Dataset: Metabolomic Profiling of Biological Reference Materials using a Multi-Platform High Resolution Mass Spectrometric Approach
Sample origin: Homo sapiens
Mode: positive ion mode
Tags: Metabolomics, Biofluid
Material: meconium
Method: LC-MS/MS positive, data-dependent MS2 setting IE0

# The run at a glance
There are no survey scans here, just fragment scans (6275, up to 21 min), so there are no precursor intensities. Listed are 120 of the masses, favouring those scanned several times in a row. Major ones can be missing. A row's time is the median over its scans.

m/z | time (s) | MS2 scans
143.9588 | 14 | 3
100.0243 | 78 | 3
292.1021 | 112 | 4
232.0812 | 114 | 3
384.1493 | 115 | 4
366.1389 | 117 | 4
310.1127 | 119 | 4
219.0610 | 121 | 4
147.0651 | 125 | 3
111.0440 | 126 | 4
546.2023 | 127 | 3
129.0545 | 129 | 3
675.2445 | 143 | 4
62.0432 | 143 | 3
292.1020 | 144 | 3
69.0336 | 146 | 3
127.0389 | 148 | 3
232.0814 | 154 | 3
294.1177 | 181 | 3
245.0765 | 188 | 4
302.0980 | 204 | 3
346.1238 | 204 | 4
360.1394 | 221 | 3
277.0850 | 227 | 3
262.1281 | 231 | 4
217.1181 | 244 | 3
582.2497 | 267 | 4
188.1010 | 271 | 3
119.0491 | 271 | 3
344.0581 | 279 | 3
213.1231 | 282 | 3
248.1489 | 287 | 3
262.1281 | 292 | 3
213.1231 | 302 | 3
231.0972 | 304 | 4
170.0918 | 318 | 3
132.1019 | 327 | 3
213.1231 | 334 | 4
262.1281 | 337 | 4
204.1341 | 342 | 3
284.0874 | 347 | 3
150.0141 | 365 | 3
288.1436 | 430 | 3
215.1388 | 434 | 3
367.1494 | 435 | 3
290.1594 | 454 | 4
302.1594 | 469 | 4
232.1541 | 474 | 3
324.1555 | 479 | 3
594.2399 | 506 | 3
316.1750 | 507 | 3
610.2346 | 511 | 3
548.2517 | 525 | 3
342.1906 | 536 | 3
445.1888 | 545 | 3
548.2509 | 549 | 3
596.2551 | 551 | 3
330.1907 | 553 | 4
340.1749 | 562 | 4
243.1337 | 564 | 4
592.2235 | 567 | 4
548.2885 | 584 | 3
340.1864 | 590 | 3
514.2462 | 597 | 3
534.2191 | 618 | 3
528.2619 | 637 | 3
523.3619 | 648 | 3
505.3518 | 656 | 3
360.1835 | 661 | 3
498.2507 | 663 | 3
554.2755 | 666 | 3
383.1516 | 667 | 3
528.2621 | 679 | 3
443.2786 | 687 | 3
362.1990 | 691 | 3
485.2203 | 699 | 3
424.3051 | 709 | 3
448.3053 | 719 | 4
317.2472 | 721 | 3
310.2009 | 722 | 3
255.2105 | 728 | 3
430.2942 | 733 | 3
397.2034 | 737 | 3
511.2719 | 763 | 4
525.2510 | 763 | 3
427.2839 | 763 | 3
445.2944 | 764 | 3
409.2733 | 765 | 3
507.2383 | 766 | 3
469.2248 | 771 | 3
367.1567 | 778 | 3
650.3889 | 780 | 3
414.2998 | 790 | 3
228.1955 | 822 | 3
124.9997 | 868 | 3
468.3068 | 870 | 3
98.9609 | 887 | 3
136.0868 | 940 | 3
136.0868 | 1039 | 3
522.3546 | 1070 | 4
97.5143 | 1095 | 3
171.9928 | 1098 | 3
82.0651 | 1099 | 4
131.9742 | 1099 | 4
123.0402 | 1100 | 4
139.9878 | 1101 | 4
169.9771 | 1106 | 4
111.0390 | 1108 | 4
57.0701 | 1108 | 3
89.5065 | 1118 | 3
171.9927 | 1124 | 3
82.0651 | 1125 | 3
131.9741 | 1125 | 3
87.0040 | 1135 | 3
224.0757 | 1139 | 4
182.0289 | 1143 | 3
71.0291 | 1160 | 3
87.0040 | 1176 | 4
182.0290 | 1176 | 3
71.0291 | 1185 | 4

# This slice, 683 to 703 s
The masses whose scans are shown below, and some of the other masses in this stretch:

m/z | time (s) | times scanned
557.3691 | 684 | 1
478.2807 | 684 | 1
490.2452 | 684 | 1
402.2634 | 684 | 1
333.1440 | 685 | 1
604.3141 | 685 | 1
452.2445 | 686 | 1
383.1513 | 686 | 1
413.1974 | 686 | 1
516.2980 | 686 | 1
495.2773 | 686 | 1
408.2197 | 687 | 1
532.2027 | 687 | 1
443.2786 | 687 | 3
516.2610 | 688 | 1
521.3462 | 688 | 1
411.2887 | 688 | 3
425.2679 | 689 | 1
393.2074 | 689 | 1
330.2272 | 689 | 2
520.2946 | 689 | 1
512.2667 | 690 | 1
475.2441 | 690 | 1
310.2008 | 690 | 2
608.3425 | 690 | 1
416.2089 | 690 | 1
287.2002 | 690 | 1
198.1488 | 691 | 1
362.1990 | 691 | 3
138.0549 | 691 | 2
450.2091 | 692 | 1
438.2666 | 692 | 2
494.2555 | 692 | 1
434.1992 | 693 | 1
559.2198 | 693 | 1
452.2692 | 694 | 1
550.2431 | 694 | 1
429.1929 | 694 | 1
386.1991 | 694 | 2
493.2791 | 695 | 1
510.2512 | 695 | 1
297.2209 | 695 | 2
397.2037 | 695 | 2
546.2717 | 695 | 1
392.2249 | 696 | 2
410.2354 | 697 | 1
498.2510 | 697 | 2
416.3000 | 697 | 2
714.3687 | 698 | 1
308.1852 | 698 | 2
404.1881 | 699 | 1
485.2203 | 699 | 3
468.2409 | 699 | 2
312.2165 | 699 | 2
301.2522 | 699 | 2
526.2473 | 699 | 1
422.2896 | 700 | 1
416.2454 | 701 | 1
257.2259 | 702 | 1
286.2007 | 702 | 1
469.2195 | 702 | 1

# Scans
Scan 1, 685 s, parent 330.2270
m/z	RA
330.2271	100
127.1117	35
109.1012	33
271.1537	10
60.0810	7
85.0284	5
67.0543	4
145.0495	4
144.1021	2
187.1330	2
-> Ion C17H32NO5+, likely [M+H]+ of C17H31NO5; structure open. Estimated probability 0.90.
Peaks:
60.0810 C3H10N+
67.0543 C5H7+
85.0284 C4H5O2+
109.1012 C8H13+
127.1117 C8H15O+
144.1021 C7H14NO2+ (loss of C10H18O3)
145.0495 C6H9O4+ (loss of C11H23NO)
187.1330 C10H19O3+ (loss of C7H13NO2)
271.1537 C14H23O5+ (loss of C3H9N)
330.2271 C17H32NO5+ precursor

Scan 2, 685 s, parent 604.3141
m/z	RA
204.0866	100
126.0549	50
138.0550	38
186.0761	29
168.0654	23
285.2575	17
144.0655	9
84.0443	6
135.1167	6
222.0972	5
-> Tentative formulas, best first: C29H50NO10S+, score 0.67. If C29H50NO10S+: peaks explained: 285.2575 C21H33+, 222.0972 C8H16NO6+, 204.0866 C8H14NO5+, 186.0761 C8H12NO4+, 168.0654 C8H10NO3+, 144.0655 C6H10NO3+, 138.0550 C7H8NO2+, 135.1167 C10H15+, 126.0549 C6H8NO2+, 84.0443 C4H6NO+. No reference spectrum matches.

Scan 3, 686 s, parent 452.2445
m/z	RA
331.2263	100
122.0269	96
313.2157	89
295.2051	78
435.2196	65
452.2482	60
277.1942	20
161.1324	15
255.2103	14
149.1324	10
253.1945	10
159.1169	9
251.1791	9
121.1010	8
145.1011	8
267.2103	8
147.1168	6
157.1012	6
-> Ion C24H38NO5S+, likely [M+H]+ of C24H37NO5S; structure open. Estimated probability 0.75.
Peaks:
121.1010 C9H13+
122.0269 C3H8NO2S+
145.1011 C11H13+
147.1168 C11H15+
149.1324 C11H17+
157.1012 C12H13+
159.1169 C12H15+
161.1324 C12H17+
251.1791 C19H23+
253.1945 C19H25+ (loss of C5H13NO5S)
255.2103 C19H27+ (loss of C5H11NO5S)
267.2103 C20H27+ (loss of C4H11NO5S)
277.1942 C21H25+
295.2051 C21H27O+
313.2157 C21H29O2+ (loss of C3H9NO3S)
331.2263 C21H31O3+ (loss of C3H7NO2S)
435.2196 C24H35O5S+ (loss of NH3)
452.2482 C24H38NO5S+ precursor
Possible structures for C24H37NO5S [M+H]+ (probability):
CC12CCC(O)CC1=CCC1C2CCC2(C)C1CC(SCC(N)C(=O)O)C2C(=O)CO (in silico), p=10%
not listed, p=90%

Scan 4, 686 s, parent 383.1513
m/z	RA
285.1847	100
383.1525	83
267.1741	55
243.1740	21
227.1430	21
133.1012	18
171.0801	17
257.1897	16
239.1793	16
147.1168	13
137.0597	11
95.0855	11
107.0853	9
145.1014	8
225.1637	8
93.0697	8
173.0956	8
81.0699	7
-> Fragments with one fitting formula: 147.1168 C11H15+, 145.1014 C11H13+, 133.1012 C10H13+, 107.0853 C8H11+, 95.0855 C7H11+, 93.0697 C7H9+, 81.0699 C6H9+. Tentative formulas, best first: C19H27O6S+, score 0.29. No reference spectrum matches. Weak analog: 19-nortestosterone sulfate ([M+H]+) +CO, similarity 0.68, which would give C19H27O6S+.

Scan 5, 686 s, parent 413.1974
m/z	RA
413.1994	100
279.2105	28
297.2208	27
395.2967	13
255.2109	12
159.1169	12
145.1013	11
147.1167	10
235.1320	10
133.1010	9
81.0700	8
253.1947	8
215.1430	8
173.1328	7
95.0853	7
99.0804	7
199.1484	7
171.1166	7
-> Fragments with one fitting formula: 173.1328 C13H17+, 171.1166 C13H15+, 159.1169 C12H15+, 147.1167 C11H15+, 145.1013 C11H13+, 133.1010 C10H13+, 99.0804 C6H11O+, 95.0853 C7H11+, 81.0700 C6H9+. No confident formula. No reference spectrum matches.

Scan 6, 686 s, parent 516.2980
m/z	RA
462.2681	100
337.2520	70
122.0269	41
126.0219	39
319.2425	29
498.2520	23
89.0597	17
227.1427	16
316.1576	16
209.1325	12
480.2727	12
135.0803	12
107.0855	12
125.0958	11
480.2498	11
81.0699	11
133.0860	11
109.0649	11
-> [M+H]+ of C26H45NO7S; probably Taurocholic acid, CC(CCC(=O)NCCS(=O)(=O)O)C1CCC2C3C(O)CC4CC(O)CCC4(C)C3CC(O)C12C or a near isomer. Estimated probability 0.82. Likely class: Steroids and steroid derivatives.
Peaks:
81.0699 C6H9+
107.0855 C8H11+
109.0649 C7H9O+
122.0269 C3H8NO2S+
125.0958 C8H13O+
126.0219 C2H8NO3S+
135.0803 C9H11O+
209.1325 C16H17+
227.1427 C16H19O+
316.1576 C15H26NO4S+
319.2425 C24H31+
337.2520 C24H33O+
462.2681 C26H40NO4S+ (loss of 3 H2O)
Possible structures for C26H45NO7S [M+H]+ (probability):
Taurocholic acid, CC(CCC(=O)NCCS(=O)(=O)O)C1CCC2C3C(O)CC4CC(O)CCC4(C)C3CC(O)C12C, p=28%
taurohyocholic acid, CC(CCC(=O)NCCS(=O)(=O)O)C1CCC2C3C(O)C(O)C4CC(O)CCC4(C)C3CCC12C, p=12%
CC(CCC(=O)NCCS(=O)(=O)O)C1CCC2C3(O)CCC4CC(O)CCC4(C)C3CC(O)C12C, p=11%
CC(CCC(=O)NCCS(=O)(=O)O)C1CCC2C3C(O)CC4CC(O)CCC4(C)C3C(O)CC12C, p=4%
not listed, p=45%

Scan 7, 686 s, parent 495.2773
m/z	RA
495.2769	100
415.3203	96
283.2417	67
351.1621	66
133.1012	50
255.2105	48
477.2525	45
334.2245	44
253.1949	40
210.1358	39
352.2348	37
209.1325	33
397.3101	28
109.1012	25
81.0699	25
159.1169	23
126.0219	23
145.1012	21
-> Neutral losses: SO3 to 415.3203. Fragments with one fitting formula: 159.1169 C12H15+, 145.1012 C11H13+, 133.1012 C10H13+, 109.1012 C8H13+, 81.0699 C6H9+. No confident formula. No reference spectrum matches.

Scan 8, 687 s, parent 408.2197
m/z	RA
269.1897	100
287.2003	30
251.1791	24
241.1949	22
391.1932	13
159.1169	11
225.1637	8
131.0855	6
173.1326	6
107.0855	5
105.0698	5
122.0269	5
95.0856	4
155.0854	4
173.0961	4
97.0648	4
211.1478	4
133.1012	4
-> Tentative composition C22H34NO4S+. Estimated probability 0.78.
Peaks:
95.0856 C7H11+
97.0648 C6H9O+
105.0698 C8H9+
107.0855 C8H11+
122.0269 C3H8NO2S+
131.0855 C10H11+
133.1012 C10H13+
155.0854 C12H11+
159.1169 C12H15+
173.0961 C12H13O+
173.1326 C13H17+
211.1478 C16H19+ (loss of C6H15NO4S)
225.1637 C17H21+ (loss of C5H13NO4S)
241.1949 C18H25+ (loss of C4H9NO4S)
251.1791 C19H23+
269.1897 C19H25O+ (loss of C3H9NO3S)
287.2003 C19H27O2+ (loss of C3H7NO2S)
391.1932 C22H31O4S+ (loss of NH3)

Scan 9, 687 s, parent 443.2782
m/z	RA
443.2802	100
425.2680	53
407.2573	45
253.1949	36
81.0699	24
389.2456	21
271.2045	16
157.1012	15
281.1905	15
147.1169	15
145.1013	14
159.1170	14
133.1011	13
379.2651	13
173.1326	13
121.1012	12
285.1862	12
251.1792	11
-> Ion formula C27H39O5+; adduct and structure open. Estimated probability 0.99. Likely class: Steroids and steroid derivatives.
Peaks:
81.0699 C6H9+
121.1012 C9H13+
133.1011 C10H13+
145.1013 C11H13+
147.1169 C11H15+
157.1012 C12H13+
159.1170 C12H15+
173.1326 C13H17+
251.1792 C19H23+ (loss of C8H16O5)
253.1949 C19H25+ (loss of C8H14O5)
271.2045 C19H27O+ (loss of C8H12O4)
281.1905 C20H25O+ (loss of C7H14O4)
407.2573 C27H35O3+ (loss of 2 H2O)
425.2680 C27H37O4+ (loss of H2O)
443.2802 C27H39O5+ precursor

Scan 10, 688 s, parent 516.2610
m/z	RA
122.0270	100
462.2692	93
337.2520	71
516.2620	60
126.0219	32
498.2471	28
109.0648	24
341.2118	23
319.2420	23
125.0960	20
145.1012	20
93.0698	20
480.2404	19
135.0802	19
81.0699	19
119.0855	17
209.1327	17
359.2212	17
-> Neutral losses: 2 H2O to 480.2404. Fragments with one fitting formula: 145.1012 C11H13+, 135.0802 C9H11O+, 125.0960 C8H13O+, 119.0855 C9H11+, 109.0648 C7H9O+, 93.0698 C7H9+, 81.0699 C6H9+. No confident formula. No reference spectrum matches.

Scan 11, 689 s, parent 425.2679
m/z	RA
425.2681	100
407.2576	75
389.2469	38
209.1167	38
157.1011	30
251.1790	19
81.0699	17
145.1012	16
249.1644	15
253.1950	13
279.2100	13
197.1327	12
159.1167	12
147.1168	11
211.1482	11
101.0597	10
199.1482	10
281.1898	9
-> Ion formula C27H37O4+; adduct and structure open. Estimated probability 1.00. Likely class: Steroids and steroid derivatives.
Peaks:
81.0699 C6H9+
101.0597 C5H9O2+
145.1012 C11H13+
147.1168 C11H15+
157.1011 C12H13+
159.1167 C12H15+
197.1327 C15H17+
199.1482 C15H19+
209.1167 C12H17O3+
211.1482 C16H19+
249.1644 C19H21+ (loss of C8H16O4)
251.1790 C19H23+ (loss of C8H14O4)
253.1950 C19H25+ (loss of C8H12O4)
279.2100 C21H27+ (loss of C6H10O4)
281.1898 C20H25O+ (loss of C7H12O3)
389.2469 C27H33O2+ (loss of 2 H2O)
407.2576 C27H35O3+ (loss of H2O)
425.2681 C27H37O4+ precursor

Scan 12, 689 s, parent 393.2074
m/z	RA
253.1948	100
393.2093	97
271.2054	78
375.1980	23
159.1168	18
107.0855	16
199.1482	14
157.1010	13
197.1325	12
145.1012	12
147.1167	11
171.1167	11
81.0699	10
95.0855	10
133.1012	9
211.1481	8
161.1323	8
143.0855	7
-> Tentative composition C22H33O4S+. Estimated probability 0.53.
Peaks:
81.0699 C6H9+
95.0855 C7H11+
107.0855 C8H11+
133.1012 C10H13+
143.0855 C11H11+
145.1012 C11H13+
147.1167 C11H15+
157.1010 C12H13+
159.1168 C12H15+
161.1323 C12H17+
171.1167 C13H15+
197.1325 C15H17+ (loss of C7H16O4S)
199.1482 C15H19+ (loss of C7H14O4S)
211.1481 C16H19+ (loss of C6H14O4S)
253.1948 C19H25+ (loss of C3H8O4S)
271.2054 C19H27O+ (loss of C3H6O3S)
375.1980 C22H31O3S+ (loss of H2O)
393.2093 C22H33O4S+ precursor

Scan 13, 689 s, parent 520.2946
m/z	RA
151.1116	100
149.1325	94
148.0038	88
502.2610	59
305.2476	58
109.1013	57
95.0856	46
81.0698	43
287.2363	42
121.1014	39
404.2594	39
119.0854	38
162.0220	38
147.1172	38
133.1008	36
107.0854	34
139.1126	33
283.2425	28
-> Fragments with one fitting formula: 151.1116 C10H15O+, 149.1325 C11H17+, 147.1172 C11H15+, 133.1008 C10H13+, 121.1014 C9H13+, 119.0854 C9H11+, 109.1013 C8H13+, 107.0854 C8H11+, 95.0856 C7H11+, 81.0698 C6H9+. No confident formula. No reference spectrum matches.

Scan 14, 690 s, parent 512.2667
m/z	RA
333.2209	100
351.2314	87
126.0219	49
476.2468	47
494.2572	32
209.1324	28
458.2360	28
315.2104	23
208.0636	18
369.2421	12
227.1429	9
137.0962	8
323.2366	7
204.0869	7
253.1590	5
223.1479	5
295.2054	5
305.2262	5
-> Ion C26H42NO7S+, likely [M+H]+ of C26H41NO7S; structure open. Estimated probability 0.72. Likely class: Steroids and steroid derivatives.
Peaks:
126.0219 C2H8NO3S+
137.0962 C9H13O+
204.0869 C8H14NO5+
208.0636 C7H14NO4S+
209.1324 C16H17+
223.1479 C17H19+
227.1429 C16H19O+
253.1590 C18H21O+
295.2054 C21H27O+
305.2262 C23H29+
315.2104 C24H27+
323.2366 C23H31O+
333.2209 C24H29O+
351.2314 C24H31O2+
369.2421 C24H33O3+
458.2360 C26H36NO4S+ (loss of 3 H2O)
476.2468 C26H38NO5S+ (loss of 2 H2O)
494.2572 C26H40NO6S+ (loss of H2O)

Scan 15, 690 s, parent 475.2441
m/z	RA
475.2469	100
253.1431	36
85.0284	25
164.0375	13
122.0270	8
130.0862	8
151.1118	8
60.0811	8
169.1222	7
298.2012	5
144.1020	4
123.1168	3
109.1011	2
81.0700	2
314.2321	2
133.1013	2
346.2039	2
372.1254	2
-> Fragments with one fitting formula: 169.1222 C10H17O2+, 151.1118 C10H15O+, 144.1020 C7H14NO2+, 133.1013 C10H13+, 130.0862 C6H12NO2+, 123.1168 C9H15+, 109.1011 C8H13+, 85.0284 C4H5O2+, 81.0700 C6H9+, 60.0811 C3H10N+. Tentative formulas, best first: C25H35N2O7+, score 0.18. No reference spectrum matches.

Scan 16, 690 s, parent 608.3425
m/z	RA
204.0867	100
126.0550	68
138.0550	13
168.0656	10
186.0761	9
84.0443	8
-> Ion C32H50NO10+, likely [M+H]+ of C32H49NO10; structure open. Estimated probability 0.84.
Peaks:
84.0443 C4H6NO+
126.0550 C6H8NO2+
138.0550 C7H8NO2+
168.0656 C8H10NO3+
186.0761 C8H12NO4+
204.0867 C8H14NO5+

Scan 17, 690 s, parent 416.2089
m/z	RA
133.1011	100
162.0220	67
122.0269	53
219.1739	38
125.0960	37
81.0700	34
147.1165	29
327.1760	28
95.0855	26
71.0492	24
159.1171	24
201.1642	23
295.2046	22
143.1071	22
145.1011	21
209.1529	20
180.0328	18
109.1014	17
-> Fragments with one fitting formula: 159.1171 C12H15+, 147.1165 C11H15+, 145.1011 C11H13+, 143.1071 C8H15O2+, 133.1011 C10H13+, 125.0960 C8H13O+, 109.1014 C8H13+, 95.0855 C7H11+, 81.0700 C6H9+, 71.0492 C4H7O+. Tentative formulas, best first: C20H34NO6S+, score 0.27. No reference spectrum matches.

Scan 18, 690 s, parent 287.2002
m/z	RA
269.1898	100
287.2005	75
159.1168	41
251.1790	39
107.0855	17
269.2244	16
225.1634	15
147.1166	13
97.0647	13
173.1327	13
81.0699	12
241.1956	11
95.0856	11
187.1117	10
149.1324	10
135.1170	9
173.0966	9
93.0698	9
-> Ion formula C19H27O2+; adduct and structure open. Estimated probability 1.00.
Peaks:
81.0699 C6H9+
93.0698 C7H9+ (loss of C12H18O2)
95.0856 C7H11+ (loss of C12H16O2)
97.0647 C6H9O+ (loss of C13H18O)
107.0855 C8H11+ (loss of C11H16O2)
135.1170 C10H15+ (loss of C9H12O2)
147.1166 C11H15+ (loss of C8H12O2)
149.1324 C11H17+ (loss of C8H10O2)
159.1168 C12H15+ (loss of C7H12O2)
173.0966 C12H13O+ (loss of C7H14O)
173.1327 C13H17+ (loss of C6H10O2)
187.1117 C13H15O+ (loss of C6H12O)
225.1634 C17H21+ (loss of C2H6O2)
241.1956 C18H25+ (loss of CH2O2)
251.1790 C19H23+ (loss of 2 H2O)
269.1898 C19H25O+ (loss of H2O)
287.2005 C19H27O2+ precursor

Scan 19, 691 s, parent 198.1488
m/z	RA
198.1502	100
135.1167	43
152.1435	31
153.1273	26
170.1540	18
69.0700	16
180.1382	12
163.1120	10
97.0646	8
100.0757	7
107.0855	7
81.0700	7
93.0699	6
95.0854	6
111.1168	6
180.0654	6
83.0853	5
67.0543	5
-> Ion formula C11H20NO2+; adduct and structure open. Estimated probability 1.00.
Peaks:
67.0543 C5H7+ (loss of C6H13NO2)
69.0700 C5H9+ (loss of C6H11NO2)
81.0700 C6H9+ (loss of C5H11NO2)
83.0853 C6H11+ (loss of C5H9NO2)
93.0699 C7H9+ (loss of C4H11NO2)
95.0854 C7H11+ (loss of C4H9NO2)
97.0646 C6H9O+ (loss of C5H11NO)
100.0757 C5H10NO+ (loss of C6H10O)
107.0855 C8H11+ (loss of C3H9NO2)
111.1168 C8H15+ (loss of C3H5NO2)
135.1167 C10H15+ (loss of CH5NO2)
152.1435 C10H18N+ (loss of CH2O2)
153.1273 C10H17O+ (loss of CH3NO)
163.1120 C11H15O+ (loss of H2O + NH3)
170.1540 C10H20NO+ (loss of CO)
180.1382 C11H18NO+ (loss of H2O)
198.1502 C11H20NO2+ precursor

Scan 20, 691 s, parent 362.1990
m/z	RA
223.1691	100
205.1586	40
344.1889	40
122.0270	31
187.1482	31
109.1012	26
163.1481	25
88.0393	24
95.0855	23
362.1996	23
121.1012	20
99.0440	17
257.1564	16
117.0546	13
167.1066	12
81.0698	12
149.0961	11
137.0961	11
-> Ion C17H32NO5S+, likely [M+H]+ of C17H31NO5S; structure open. Estimated probability 0.75.
Peaks:
81.0698 C6H9+
88.0393 C3H6NO2+
95.0855 C7H11+
99.0440 C5H7O2+
109.1012 C8H13+
117.0546 C5H9O3+
121.1012 C9H13+
122.0270 C3H8NO2S+
137.0961 C9H13O+
149.0961 C10H13O+
163.1481 C12H19+ (loss of C5H13NO5S)
167.1066 C10H15O2+ (loss of C7H17NO3S)
187.1482 C14H19+
205.1586 C14H21O+
223.1691 C14H23O2+ (loss of C3H9NO3S)
257.1564 C14H25O2S+ (loss of C3H7NO3)
344.1889 C17H30NO4S+ (loss of H2O)
362.1996 C17H32NO5S+ precursor

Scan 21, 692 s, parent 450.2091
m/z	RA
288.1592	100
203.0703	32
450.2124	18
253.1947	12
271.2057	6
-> Tentative formulas, best first: C27H32NO3S+, score 0.36; C21H33NNaO8+, score 0.18. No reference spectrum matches.

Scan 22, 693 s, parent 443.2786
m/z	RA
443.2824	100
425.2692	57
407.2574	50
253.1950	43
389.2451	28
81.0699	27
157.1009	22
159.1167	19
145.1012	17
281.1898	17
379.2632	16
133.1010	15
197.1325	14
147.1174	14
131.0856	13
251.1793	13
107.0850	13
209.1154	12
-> Neutral losses: H2O to 425.2692, 2 H2O to 407.2574, CH2O2 + H2O to 379.2632. Fragments with one fitting formula: 159.1167 C12H15+, 157.1009 C12H13+, 147.1174 C11H15+, 145.1012 C11H13+, 133.1010 C10H13+, 131.0856 C10H11+, 107.0850 C8H11+, 81.0699 C6H9+. No confident formula. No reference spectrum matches.

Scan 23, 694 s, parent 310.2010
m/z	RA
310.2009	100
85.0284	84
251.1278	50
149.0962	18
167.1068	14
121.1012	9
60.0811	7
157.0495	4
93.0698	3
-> CAR 10:3, C17H27NO4, [M+H]+; acylcarnitine by its class-specific fragments. Double-bond position and branching are not determined.
Peaks:
60.0811 C3H10N+
85.0284 C4H5O2+
93.0698 C7H9+
121.1012 C9H13+ (loss of C8H15NO4)
149.0962 C10H13O+ (loss of C7H15NO3)
157.0495 C7H9O4+ (loss of C10H19N)
167.1068 C10H15O2+ (loss of C7H13NO2)
251.1278 C14H19O4+ (loss of C3H9N)
310.2009 C17H28NO4+ precursor

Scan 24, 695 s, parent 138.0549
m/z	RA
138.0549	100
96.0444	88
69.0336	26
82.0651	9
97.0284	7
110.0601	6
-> Ion formula C7H8NO2+; adduct and structure open. Possibly formed in the source. Estimated probability 1.00.
Peaks:
69.0336 C4H5O+ (loss of C3H3NO)
82.0651 C5H8N+ (loss of C2O2)
96.0444 C5H6NO+ (loss of C2H2O)
97.0284 C5H5O2+ (loss of C2H3N)
110.0601 C6H8NO+ (loss of CO)
138.0549 C7H8NO2+ precursor

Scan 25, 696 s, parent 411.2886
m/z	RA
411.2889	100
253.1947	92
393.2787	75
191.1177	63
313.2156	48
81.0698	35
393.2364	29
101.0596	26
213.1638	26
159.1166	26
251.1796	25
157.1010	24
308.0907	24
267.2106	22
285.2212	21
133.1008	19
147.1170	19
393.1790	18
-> Ion formula C27H39O3+; adduct and structure open. Estimated probability 0.96.
Peaks:
81.0698 C6H9+
101.0596 C5H9O2+
133.1008 C10H13+
147.1170 C11H15+
157.1010 C12H13+
159.1166 C12H15+
213.1638 C16H21+ (loss of C11H18O3)
251.1796 C19H23+ (loss of C8H16O3)
253.1947 C19H25+ (loss of C8H14O3)
267.2106 C20H27+ (loss of C7H12O3)
285.2212 C20H29O+ (loss of C7H10O2)
313.2156 C21H29O2+ (loss of C6H10O)
393.2787 C27H37O2+ (loss of H2O)
411.2889 C27H39O3+ precursor

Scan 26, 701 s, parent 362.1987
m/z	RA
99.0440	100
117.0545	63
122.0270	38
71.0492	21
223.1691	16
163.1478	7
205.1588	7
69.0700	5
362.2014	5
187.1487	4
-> Ion C17H32NO5S+, likely [M+H]+ of C17H31NO5S; structure open. Estimated probability 0.76.
Peaks:
69.0700 C5H9+
71.0492 C4H7O+
99.0440 C5H7O2+
117.0545 C5H9O3+
122.0270 C3H8NO2S+
163.1478 C12H19+ (loss of C5H13NO5S)
187.1487 C14H19+
205.1588 C14H21O+
223.1691 C14H23O2+ (loss of C3H9NO3S)
362.2014 C17H32NO5S+ precursor

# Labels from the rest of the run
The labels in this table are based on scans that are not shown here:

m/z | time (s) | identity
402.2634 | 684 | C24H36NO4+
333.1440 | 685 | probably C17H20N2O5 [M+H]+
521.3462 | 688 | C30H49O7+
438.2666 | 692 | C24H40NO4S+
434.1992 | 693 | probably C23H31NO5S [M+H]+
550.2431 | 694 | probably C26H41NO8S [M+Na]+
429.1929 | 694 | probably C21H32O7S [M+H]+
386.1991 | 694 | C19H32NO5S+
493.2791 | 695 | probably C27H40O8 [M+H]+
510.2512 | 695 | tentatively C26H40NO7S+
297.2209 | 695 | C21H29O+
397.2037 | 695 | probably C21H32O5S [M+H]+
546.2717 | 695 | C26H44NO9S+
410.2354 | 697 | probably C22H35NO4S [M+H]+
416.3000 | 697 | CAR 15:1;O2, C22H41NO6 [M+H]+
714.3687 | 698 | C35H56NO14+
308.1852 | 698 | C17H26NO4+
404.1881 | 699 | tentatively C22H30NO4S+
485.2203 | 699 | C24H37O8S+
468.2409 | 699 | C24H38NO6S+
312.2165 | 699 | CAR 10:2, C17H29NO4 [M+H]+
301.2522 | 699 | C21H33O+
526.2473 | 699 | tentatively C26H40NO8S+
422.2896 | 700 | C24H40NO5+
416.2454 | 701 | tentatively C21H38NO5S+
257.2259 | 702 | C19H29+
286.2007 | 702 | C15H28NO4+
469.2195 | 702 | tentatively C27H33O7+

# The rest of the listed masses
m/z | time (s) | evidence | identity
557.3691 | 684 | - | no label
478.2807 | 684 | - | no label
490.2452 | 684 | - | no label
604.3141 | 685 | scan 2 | no label
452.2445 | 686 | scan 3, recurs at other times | probably C24H37NO5S [M+H]+ (perhaps background, or a peak's tail)
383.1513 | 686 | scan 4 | no label
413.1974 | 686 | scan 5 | no label
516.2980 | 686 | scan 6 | likely Taurocholic acid or an isomer, C26H45NO7S [M+H]+
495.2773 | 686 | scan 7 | no label
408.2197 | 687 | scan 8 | tentatively C22H34NO4S+
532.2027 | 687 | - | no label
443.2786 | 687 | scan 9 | C27H39O5+
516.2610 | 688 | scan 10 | no label
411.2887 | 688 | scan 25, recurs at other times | C27H39O3+ (perhaps background, or a peak's tail)
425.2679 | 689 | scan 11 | C27H37O4+
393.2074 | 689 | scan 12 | tentatively C22H33O4S+
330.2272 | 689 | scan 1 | probably C17H31NO5 [M+H]+
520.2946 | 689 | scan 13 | no label
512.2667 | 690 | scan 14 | probably C26H41NO7S [M+H]+
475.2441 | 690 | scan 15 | no label
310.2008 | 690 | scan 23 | CAR 10:3, C17H27NO4 [M+H]+
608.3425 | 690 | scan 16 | probably C32H49NO10 [M+H]+
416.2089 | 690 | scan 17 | no label
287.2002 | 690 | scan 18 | C19H27O2+
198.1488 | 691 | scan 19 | C11H20NO2+
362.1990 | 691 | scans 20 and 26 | probably C17H31NO5S [M+H]+
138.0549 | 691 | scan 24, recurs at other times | C7H8NO2+ (perhaps background, or a peak's tail)
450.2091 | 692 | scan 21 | no label
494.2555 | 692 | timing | probably [M+H-H2O]+ of the molecule that gives 512.2667 (C26H41NO7S)
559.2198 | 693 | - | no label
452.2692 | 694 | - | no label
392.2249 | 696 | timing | probably [M+H-H2O]+ of the molecule that gives 410.2354 (C22H35NO4S)
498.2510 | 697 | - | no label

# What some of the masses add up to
- At 690 s, 2 masses probably come from one molecule, C26H41NO7S: 512.2667 [M+H]+ and 494.2555 [M+H-H2O]+.
- At 697 s, 2 masses probably come from one molecule, C22H35NO4S: 410.2354 [M+H]+ and 392.2249 [M+H-H2O]+.